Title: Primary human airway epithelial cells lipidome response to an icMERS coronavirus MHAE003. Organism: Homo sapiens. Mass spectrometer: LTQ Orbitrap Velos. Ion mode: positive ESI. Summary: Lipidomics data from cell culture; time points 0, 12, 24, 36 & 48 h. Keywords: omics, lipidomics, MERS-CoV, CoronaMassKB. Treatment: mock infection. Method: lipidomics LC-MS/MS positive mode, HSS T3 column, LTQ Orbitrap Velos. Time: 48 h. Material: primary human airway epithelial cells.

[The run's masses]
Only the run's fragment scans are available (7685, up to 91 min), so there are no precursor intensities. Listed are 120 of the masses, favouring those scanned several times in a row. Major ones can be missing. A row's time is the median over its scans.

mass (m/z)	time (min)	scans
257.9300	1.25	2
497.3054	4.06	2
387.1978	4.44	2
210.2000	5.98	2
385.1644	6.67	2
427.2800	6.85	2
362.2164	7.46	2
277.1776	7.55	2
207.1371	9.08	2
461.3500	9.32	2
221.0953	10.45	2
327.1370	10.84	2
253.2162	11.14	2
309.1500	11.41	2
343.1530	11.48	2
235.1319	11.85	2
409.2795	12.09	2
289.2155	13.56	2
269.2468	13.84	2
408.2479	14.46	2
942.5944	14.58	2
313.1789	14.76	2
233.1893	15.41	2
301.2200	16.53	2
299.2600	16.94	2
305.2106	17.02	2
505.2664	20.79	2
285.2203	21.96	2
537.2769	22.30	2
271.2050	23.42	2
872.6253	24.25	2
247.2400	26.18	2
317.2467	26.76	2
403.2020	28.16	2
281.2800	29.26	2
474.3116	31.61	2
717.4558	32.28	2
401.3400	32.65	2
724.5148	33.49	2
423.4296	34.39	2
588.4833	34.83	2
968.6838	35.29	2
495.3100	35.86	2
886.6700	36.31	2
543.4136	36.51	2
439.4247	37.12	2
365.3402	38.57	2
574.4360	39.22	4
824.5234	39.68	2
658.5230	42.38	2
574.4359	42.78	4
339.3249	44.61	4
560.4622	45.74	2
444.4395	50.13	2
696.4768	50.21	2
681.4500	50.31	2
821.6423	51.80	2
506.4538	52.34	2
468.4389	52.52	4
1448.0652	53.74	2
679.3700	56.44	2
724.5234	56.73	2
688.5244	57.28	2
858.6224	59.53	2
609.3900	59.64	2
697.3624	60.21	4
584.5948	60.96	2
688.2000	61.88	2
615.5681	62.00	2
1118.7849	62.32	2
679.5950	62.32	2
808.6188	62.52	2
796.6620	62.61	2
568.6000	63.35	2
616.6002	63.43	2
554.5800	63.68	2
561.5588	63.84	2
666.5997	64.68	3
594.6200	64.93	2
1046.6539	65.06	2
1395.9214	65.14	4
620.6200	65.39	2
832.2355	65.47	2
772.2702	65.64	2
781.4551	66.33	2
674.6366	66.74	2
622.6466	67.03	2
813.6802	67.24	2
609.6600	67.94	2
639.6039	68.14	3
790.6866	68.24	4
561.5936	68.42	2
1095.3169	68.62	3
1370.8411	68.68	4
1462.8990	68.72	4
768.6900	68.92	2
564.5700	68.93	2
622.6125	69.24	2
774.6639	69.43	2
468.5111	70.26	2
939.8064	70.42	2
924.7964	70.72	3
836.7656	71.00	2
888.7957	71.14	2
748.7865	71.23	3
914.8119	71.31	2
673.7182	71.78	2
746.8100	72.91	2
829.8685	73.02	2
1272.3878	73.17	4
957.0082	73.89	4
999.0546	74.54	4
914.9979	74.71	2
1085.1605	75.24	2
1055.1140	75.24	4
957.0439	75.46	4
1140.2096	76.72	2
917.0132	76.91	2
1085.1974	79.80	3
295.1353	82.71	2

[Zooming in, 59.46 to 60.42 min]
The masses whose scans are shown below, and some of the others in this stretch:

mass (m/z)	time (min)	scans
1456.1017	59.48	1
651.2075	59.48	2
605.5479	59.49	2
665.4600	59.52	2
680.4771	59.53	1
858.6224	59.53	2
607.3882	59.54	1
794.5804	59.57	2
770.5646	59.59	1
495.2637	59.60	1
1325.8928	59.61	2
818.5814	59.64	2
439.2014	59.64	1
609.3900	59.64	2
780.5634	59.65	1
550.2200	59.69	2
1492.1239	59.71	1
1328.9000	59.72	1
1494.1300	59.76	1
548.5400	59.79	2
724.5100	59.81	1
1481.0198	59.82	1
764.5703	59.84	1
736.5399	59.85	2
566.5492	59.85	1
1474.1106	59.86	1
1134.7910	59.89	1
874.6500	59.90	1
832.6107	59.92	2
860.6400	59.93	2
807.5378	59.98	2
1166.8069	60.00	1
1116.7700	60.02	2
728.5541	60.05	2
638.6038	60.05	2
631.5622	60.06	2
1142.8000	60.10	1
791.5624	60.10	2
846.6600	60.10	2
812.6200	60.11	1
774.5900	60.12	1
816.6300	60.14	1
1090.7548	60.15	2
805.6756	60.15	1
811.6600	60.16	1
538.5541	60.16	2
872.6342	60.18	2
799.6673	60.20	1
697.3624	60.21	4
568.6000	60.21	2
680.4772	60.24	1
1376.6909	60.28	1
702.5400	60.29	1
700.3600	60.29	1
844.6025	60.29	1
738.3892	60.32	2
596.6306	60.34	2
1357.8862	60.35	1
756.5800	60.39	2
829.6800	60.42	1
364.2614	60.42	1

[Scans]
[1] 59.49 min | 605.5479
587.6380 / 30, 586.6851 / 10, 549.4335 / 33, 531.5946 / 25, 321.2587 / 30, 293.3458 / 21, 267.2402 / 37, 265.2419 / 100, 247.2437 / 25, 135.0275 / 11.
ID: Tentative composition C39H73O4+.

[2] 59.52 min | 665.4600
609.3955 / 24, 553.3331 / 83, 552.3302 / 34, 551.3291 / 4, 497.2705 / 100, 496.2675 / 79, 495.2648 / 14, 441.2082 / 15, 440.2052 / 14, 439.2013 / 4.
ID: Tentative composition C42H64O4P+. The selected precursor is its M+2 isotope peak.

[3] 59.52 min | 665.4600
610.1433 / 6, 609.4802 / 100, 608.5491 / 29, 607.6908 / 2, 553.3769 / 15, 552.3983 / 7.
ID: Tentative composition C42H64O4P+. The selected precursor is its M+2 isotope peak.

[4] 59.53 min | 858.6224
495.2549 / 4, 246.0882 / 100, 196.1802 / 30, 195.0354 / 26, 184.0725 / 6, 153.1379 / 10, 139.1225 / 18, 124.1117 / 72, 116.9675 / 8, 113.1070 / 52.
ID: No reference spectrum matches. Formula: undetermined. Low-mass fragments fit 153.1379 C9H17N2+, 139.1225 C8H15N2+, 124.1117 C8H14N+, 113.1070 C6H13N2+.

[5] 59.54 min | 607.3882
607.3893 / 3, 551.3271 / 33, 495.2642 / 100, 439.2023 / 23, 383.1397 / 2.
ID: Likely formula C38H55O4P ([M+H]+, ion C38H56O4P+). Estimated probability 0.88. Likely class: Organic phosphoric acids and derivatives.
Chance of each structure for C38H55O4P [M+H]+: CC(C)(C)c1ccc(OP(=O)(Oc2ccc(C(C)(C)C)cc2C(C)(C)C)Oc2ccc(C(C)(C)C)cc2C(C)(C)C)cc1 (in silico) 16%; (2-tert-butylphenyl) bis(2,4-ditert-butylphenyl) phosphate, CC(C)(C)c1ccc(OP(=O)(Oc2ccccc2C(C)(C)C)Oc2ccc(C(C)(C)C)cc2C(C)(C)C)c(C(C)(C)C)c1 4%; not listed 80%
Peak assignments: 439.2023: C26H32O4P+ (loss of C12H24); 495.2642: C30H40O4P+ (loss of C8H16); 551.3271: C34H48O4P+ (loss of C4H8); 607.3893: C38H56O4P+ (precursor)

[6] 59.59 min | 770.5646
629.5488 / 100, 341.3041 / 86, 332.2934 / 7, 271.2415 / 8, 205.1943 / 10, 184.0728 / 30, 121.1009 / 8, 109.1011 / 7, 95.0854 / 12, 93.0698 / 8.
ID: Composition C43H81NO8P+; not identified further. Estimated probability 1.00. Likely class: Glycerophospholipids.
Peak assignments: 93.0698: C7H9+; 95.0854: C7H11+; 109.1011: C8H13+; 121.1009: C9H13+; 184.0728: C5H15NO4P+; 205.1943: C15H25+; 271.2415: C20H31+; 332.2934: C22H38NO+; 341.3041: C21H41O3+; 629.5488: C41H73O4+ (loss of C2H8NO4P)

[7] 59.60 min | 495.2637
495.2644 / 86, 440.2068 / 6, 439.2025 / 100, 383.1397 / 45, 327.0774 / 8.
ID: Tentatively tris(4-tert-butylphenyl) phosphate, CC(C)(C)c1ccc(OP(=O)(Oc2ccc(C(C)(C)C)cc2)Oc2ccc(C(C)(C)C)cc2)cc1 (C30H39O4P, [M+H]+). Estimated probability 0.54.
Chance of each structure for C30H39O4P [M+H]+: tris(4-tert-butylphenyl) phosphate, CC(C)(C)c1ccc(OP(=O)(Oc2ccc(C(C)(C)C)cc2)Oc2ccc(C(C)(C)C)cc2)cc1 54%; Tris(tert-butylphenyl) phosphate, CC(C)(C)c1ccccc1OP(=O)(Oc1ccccc1C(C)(C)C)Oc1ccccc1C(C)(C)C 9%; tris[4-(2-methylpropyl)phenyl] phosphate, CC(C)Cc1ccc(OP(=O)(Oc2ccc(CC(C)C)cc2)Oc2ccc(CC(C)C)cc2)cc1 6%; not listed 31%
Peak assignments: 327.0774: C18H16O4P+ (loss of C12H24); 383.1397: C22H24O4P+ (loss of C8H16); 439.2025: C26H32O4P+ (loss of C4H8); 495.2644: C30H40O4P+ (precursor)

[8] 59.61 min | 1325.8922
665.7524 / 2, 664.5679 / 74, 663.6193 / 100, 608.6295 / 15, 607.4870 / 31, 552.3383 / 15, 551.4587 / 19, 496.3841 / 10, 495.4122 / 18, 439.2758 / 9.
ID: Tentative composition C84H127O8P2+. This ion alone may not settle the call. Much of the strong signal is not assigned to this ion.

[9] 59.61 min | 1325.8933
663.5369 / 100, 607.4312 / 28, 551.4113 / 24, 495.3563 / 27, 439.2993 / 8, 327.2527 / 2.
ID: Tentative composition C84H127O8P2+. This ion alone may not settle the call. Much of the strong signal is not assigned to this ion.

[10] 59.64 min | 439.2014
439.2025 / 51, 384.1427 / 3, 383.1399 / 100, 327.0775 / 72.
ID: Likely formula C26H31O4P ([M+H]+, ion C26H32O4P+). Estimated probability 0.78.
Peak assignments: 327.0775: C18H16O4P+ (loss of C8H16); 383.1399: C22H24O4P+ (loss of C4H8); 439.2025: C26H32O4P+ (precursor)

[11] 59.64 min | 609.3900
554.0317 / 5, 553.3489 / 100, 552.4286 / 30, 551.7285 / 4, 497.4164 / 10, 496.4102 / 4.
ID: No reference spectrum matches. Tentative formulas, best first: C41H53O4+ 0.08.

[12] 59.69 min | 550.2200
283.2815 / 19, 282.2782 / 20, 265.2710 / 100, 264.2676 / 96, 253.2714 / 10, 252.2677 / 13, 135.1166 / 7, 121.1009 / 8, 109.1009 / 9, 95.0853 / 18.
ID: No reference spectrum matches. Formula: undetermined. Low-mass fragments fit 135.1166 C10H15+, 121.1009 C9H13+, 109.1009 C8H13+, 95.0853 C7H11+.

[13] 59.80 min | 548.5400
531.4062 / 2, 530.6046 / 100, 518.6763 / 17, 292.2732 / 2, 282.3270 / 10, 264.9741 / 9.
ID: Composition C36H70NO2+; not identified further. This scan alone may not settle the call. Much of the strong signal is not assigned to this ion.

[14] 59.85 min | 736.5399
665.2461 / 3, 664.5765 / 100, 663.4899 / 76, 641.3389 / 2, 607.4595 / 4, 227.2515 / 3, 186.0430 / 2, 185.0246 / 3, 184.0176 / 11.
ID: Tentative composition C51H71NNaO+. This scan alone may not settle the call.

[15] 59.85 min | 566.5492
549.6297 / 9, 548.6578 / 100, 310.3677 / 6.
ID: Tentative composition C36H72NO3+. This ion alone may not settle the call.

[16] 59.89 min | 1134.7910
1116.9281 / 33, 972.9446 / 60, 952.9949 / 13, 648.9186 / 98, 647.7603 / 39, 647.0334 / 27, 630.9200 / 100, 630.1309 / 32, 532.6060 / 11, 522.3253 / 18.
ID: Tentative composition C60H112NO18+. This ion alone may not settle the call. Much of the strong signal is not assigned to this ion.

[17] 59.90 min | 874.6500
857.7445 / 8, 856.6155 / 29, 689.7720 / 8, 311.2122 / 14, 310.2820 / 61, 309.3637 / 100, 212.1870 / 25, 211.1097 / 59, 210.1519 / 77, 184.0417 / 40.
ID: Tentative composition C48H93NO10P+. This scan alone may not settle the call.

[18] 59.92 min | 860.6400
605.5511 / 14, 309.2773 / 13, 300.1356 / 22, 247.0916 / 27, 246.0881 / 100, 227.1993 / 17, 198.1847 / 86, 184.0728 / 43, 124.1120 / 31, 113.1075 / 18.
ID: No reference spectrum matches. Formula: undetermined. Low-mass fragments fit 124.1120 C8H14N+, 113.1075 C6H13N2+.

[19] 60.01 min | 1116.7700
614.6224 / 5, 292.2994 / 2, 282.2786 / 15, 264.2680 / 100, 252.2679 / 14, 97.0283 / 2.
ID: [M+H-H2O]+ of C60H111NO18; a weak lead is iGb3Cer d18:1/24:1, CCCCCCCCC=CCCCCCCCCCCCCCC(=O)NC(COC1OC(CO)C(OC2OC(CO)C(O)C(OC3OC(CO)C(O)C(O)C3O)C2O)C(O)C1O)C(O)C=CCCCCCCCCCCCCC or something close to it. Estimated probability 0.51. Likely class: Sphingolipids.
Peak assignments: 252.2679: C17H34N+; 264.2680: C18H34N+; 282.2786: C18H36NO+; 614.6224: C42H80NO+

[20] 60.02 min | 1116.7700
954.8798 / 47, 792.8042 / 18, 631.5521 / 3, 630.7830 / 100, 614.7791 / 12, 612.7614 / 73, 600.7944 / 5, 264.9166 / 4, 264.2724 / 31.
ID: Tentative composition C60H110NO17+. This scan alone may not settle the call. Much of the strong signal is not assigned to this ion.

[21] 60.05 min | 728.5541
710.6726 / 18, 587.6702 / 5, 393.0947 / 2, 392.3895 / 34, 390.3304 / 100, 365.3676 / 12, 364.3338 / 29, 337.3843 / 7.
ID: Composition C41H79NO7P+; not identified further. This scan alone may not settle the call.

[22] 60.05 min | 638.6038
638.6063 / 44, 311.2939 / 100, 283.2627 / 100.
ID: Composition C40H80NO4+; not identified further. Estimated probability 0.95.
Peak assignments: 283.2627: C18H35O2+; 311.2939: C20H39O2+; 638.6063: C40H80NO4+ (precursor)

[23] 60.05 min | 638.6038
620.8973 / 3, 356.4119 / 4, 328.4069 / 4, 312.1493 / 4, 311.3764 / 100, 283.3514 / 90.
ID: Composition C40H80NO4+; not identified further. This scan alone may not settle the call. Much of the strong signal is not assigned to this ion.

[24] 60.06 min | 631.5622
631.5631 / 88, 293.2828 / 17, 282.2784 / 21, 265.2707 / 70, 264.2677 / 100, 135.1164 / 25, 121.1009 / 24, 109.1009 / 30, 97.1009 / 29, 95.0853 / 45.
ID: Composition C41H75O4+; not identified further. This scan alone may not settle the call.

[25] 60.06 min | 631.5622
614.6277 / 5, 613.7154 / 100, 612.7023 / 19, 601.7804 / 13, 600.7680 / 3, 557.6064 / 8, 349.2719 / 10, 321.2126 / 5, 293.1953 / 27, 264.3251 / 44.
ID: Composition C41H75O4+; not identified further. This scan alone may not settle the call. Much of the strong signal is not assigned to this ion.

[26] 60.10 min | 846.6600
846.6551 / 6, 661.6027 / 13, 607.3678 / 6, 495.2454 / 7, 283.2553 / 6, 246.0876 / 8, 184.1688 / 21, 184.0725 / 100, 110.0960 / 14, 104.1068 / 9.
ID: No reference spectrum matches. Formula: undetermined. Low-mass fragments fit 110.0960 C7H12N+, 104.1068 C5H14NO+.

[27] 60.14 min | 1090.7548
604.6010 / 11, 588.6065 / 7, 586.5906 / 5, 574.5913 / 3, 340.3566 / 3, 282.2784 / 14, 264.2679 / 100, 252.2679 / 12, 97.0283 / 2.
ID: [M+H-H2O]+ of C58H109NO18; a weak lead is CCCCCCCCCCCCCC=CC(O)C(COC1OC(COC2OC(CO)C(OC3OC(CO)C(O)C(O)C3O)C(O)C2O)C(O)C(O)C1O)NC(=O)CCCCCCCCCCCCCCCCCCCCC or something close to it. Estimated probability 0.53. Likely class: Sphingolipids.
Chance of each structure for C58H109NO18 [M+H-H2O]+: CCCCCCCCCCCCCC=CC(O)C(COC1OC(CO)C(OC2OC(CO)C(OC3OC(CO)C(O)C(O)C3O)C(O)C2O)C(O)C1O)NC(=O)CCCCCCCCCCCCCCCCCCCCC 5%; CCCCCCCCCCCCCC=CC(O)C(COC1OC(COC2OC(CO)C(OC3OC(CO)C(O)C(O)C3O)C(O)C2O)C(O)C(O)C1O)NC(=O)CCCCCCCCCCCCCCCCCCCCC 5%; not listed 90%
Peak assignments: 252.2679: C17H34N+; 264.2679: C18H34N+; 282.2784: C18H36NO+; 604.6010: C40H78NO2+

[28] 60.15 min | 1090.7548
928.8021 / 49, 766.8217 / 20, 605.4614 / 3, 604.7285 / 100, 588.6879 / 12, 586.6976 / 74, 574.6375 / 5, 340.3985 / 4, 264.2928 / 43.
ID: Composition C58H108NO17+; not identified further. This scan alone may not settle the call.

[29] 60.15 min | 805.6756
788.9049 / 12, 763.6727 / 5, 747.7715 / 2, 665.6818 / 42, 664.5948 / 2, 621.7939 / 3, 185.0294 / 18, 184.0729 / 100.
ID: Tentative composition C45H94N2O7P+. Estimated probability 0.81.
Peak assignments: 184.0729: C5H15NO4P+

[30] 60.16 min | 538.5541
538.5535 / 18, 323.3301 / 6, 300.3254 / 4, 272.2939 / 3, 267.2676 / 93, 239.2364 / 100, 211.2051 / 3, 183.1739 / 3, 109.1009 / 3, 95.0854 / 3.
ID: Composition C35H72NO2+; not identified further. Estimated probability 0.93.
Peak assignments: 239.2364: C16H31O+; 267.2676: C18H35O+; 323.3301: C22H43O+; 538.5535: C35H72NO2+ (precursor)

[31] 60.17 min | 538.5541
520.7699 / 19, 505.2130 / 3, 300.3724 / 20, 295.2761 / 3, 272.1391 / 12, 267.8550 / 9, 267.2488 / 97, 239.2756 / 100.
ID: Composition C35H72NO2+; not identified further. This scan alone may not settle the call.

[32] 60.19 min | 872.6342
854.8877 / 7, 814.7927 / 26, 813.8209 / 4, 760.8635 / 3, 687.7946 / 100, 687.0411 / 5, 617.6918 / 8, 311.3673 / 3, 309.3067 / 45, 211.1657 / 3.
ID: Tentative composition C48H91NO10P+. This scan alone may not settle the call. Much of the strong signal is not assigned to this ion.

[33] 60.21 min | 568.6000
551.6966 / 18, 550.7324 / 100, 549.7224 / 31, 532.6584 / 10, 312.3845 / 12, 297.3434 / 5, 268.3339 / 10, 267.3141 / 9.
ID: Composition C37H78NO2+; not identified further. This scan alone may not settle the call.

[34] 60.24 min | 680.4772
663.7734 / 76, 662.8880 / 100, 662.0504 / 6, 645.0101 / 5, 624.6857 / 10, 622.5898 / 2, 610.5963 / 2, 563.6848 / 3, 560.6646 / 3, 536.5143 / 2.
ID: Tentative composition C42H67NO4P+. This ion alone may not settle the call. Much of the strong signal is not assigned to this ion.

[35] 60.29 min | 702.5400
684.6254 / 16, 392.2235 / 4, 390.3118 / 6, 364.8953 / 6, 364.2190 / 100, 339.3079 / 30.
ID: Tentatively the lipid PE 34:0 (C39H78NO8P, [M+H-H2O]+). This scan alone may not settle the call. Estimated probability 0.68.
Peak assignments: 390.3118: C21H45NO3P+

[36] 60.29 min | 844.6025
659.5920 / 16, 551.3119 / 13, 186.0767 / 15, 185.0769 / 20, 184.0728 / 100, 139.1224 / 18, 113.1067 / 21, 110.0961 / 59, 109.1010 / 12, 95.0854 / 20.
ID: Likely formula C46H86NO10P ([M+H]+, ion C46H87NO10P+). Estimated probability 0.97.
Peak assignments: 95.0854: C7H11+; 109.1010: C8H13+; 110.0961: C7H12N+; 184.0728: C5H15NO4P+; 659.5920: C43H79O4+ (loss of C3H8NO6P)

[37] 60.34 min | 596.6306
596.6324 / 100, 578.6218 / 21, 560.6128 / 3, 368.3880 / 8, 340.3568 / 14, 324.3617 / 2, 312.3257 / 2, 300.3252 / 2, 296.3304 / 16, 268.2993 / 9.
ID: Likely formula C39H81NO2 ([M+H]+, ion C39H82NO2+). Estimated probability 0.84.
Peak assignments: 268.2993: C18H38N+; 296.3304: C20H42N+; 300.3252: C19H42NO+; 312.3257: C20H42NO+; 324.3617: C22H46N+; 340.3568: C22H46NO+; 368.3880: C24H50NO+; 560.6128: C39H78N+ (loss of 2 H2O); 578.6218: C39H80NO+ (loss of H2O); 596.6324: C39H82NO2+ (precursor)

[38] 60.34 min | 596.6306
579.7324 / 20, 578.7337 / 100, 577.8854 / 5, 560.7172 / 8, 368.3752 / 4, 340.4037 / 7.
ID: Likely inorganic or metal-containing ion. This scan alone may not settle the call. Estimated probability 0.78.

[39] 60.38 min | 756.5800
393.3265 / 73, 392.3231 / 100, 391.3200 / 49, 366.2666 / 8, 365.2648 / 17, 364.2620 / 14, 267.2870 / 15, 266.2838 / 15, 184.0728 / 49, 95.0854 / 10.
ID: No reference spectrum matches. Formula: undetermined. Low-mass fragments fit 95.0854 C7H11+.

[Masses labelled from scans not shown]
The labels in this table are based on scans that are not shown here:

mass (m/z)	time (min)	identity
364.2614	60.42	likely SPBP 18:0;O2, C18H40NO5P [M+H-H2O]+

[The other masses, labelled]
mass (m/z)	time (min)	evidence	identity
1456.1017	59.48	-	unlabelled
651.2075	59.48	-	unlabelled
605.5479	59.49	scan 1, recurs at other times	tentatively C39H73O4+ (perhaps background, or a peak's tail)
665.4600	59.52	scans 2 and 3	perhaps an isotope peak of C42H64O4P+
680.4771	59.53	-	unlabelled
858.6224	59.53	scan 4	unlabelled
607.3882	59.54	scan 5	probably C38H55O4P [M+H]+
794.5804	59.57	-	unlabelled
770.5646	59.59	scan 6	C43H81NO8P+
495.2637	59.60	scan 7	tentatively tris(4-tert-butylphenyl) phosphate, C30H39O4P [M+H]+, usually a lab contaminant
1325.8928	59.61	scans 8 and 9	tentatively C84H127O8P2+ (the spectrum may be mixed)
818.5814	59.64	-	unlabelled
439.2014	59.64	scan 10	probably C26H31O4P [M+H]+
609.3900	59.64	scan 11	unlabelled
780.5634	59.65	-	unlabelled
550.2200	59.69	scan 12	unlabelled
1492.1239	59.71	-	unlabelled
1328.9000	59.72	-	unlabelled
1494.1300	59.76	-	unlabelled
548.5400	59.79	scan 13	probably C36H70NO2+ (the spectrum may be mixed)
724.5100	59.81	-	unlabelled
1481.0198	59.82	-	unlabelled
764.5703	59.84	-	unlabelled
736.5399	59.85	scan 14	tentatively C51H71NNaO+
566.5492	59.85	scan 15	tentatively C36H72NO3+
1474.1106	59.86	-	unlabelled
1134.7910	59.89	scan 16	tentatively C60H112NO18+ (the spectrum may be mixed)
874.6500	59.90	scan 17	tentatively C48H93NO10P+
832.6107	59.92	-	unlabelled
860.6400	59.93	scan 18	unlabelled
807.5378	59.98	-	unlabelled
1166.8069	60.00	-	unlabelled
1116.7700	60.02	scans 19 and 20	tentatively iGb3Cer d18:1/24:1 or an isomer, C60H111NO18 [M+H-H2O]+
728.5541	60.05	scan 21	probably C41H79NO7P+
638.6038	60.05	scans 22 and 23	C40H80NO4+
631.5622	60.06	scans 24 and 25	probably C41H75O4+
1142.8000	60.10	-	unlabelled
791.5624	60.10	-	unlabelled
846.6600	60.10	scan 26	unlabelled
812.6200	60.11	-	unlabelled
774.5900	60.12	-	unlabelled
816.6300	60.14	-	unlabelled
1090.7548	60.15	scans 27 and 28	tentatively CCCCCCCCCCCCCC=CC(O)C(COC1OC(COC2OC(CO)C(OC3OC(CO)C(O)C(O)C3O)C(O)C2O)C(O)C(O)C1O)NC(=O)CCCCCCCCCCCCCCCCCCCCC or an isomer, C58H109NO18 [M+H-H2O]+
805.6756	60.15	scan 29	tentatively C45H94N2O7P+
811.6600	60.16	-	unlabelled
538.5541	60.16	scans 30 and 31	C35H72NO2+
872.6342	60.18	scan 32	tentatively C48H91NO10P+ (the spectrum may be mixed)
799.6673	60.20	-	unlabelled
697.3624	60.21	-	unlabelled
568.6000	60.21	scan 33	probably C37H78NO2+
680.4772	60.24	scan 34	tentatively C42H67NO4P+ (the spectrum may be mixed)
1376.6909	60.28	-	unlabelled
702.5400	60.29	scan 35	tentatively PE 34:0, C39H78NO8P [M+H-H2O]+
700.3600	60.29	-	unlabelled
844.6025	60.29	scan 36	probably C46H86NO10P [M+H]+
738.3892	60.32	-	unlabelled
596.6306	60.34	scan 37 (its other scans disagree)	probably C39H81NO2 [M+H]+
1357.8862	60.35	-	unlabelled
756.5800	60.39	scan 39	unlabelled
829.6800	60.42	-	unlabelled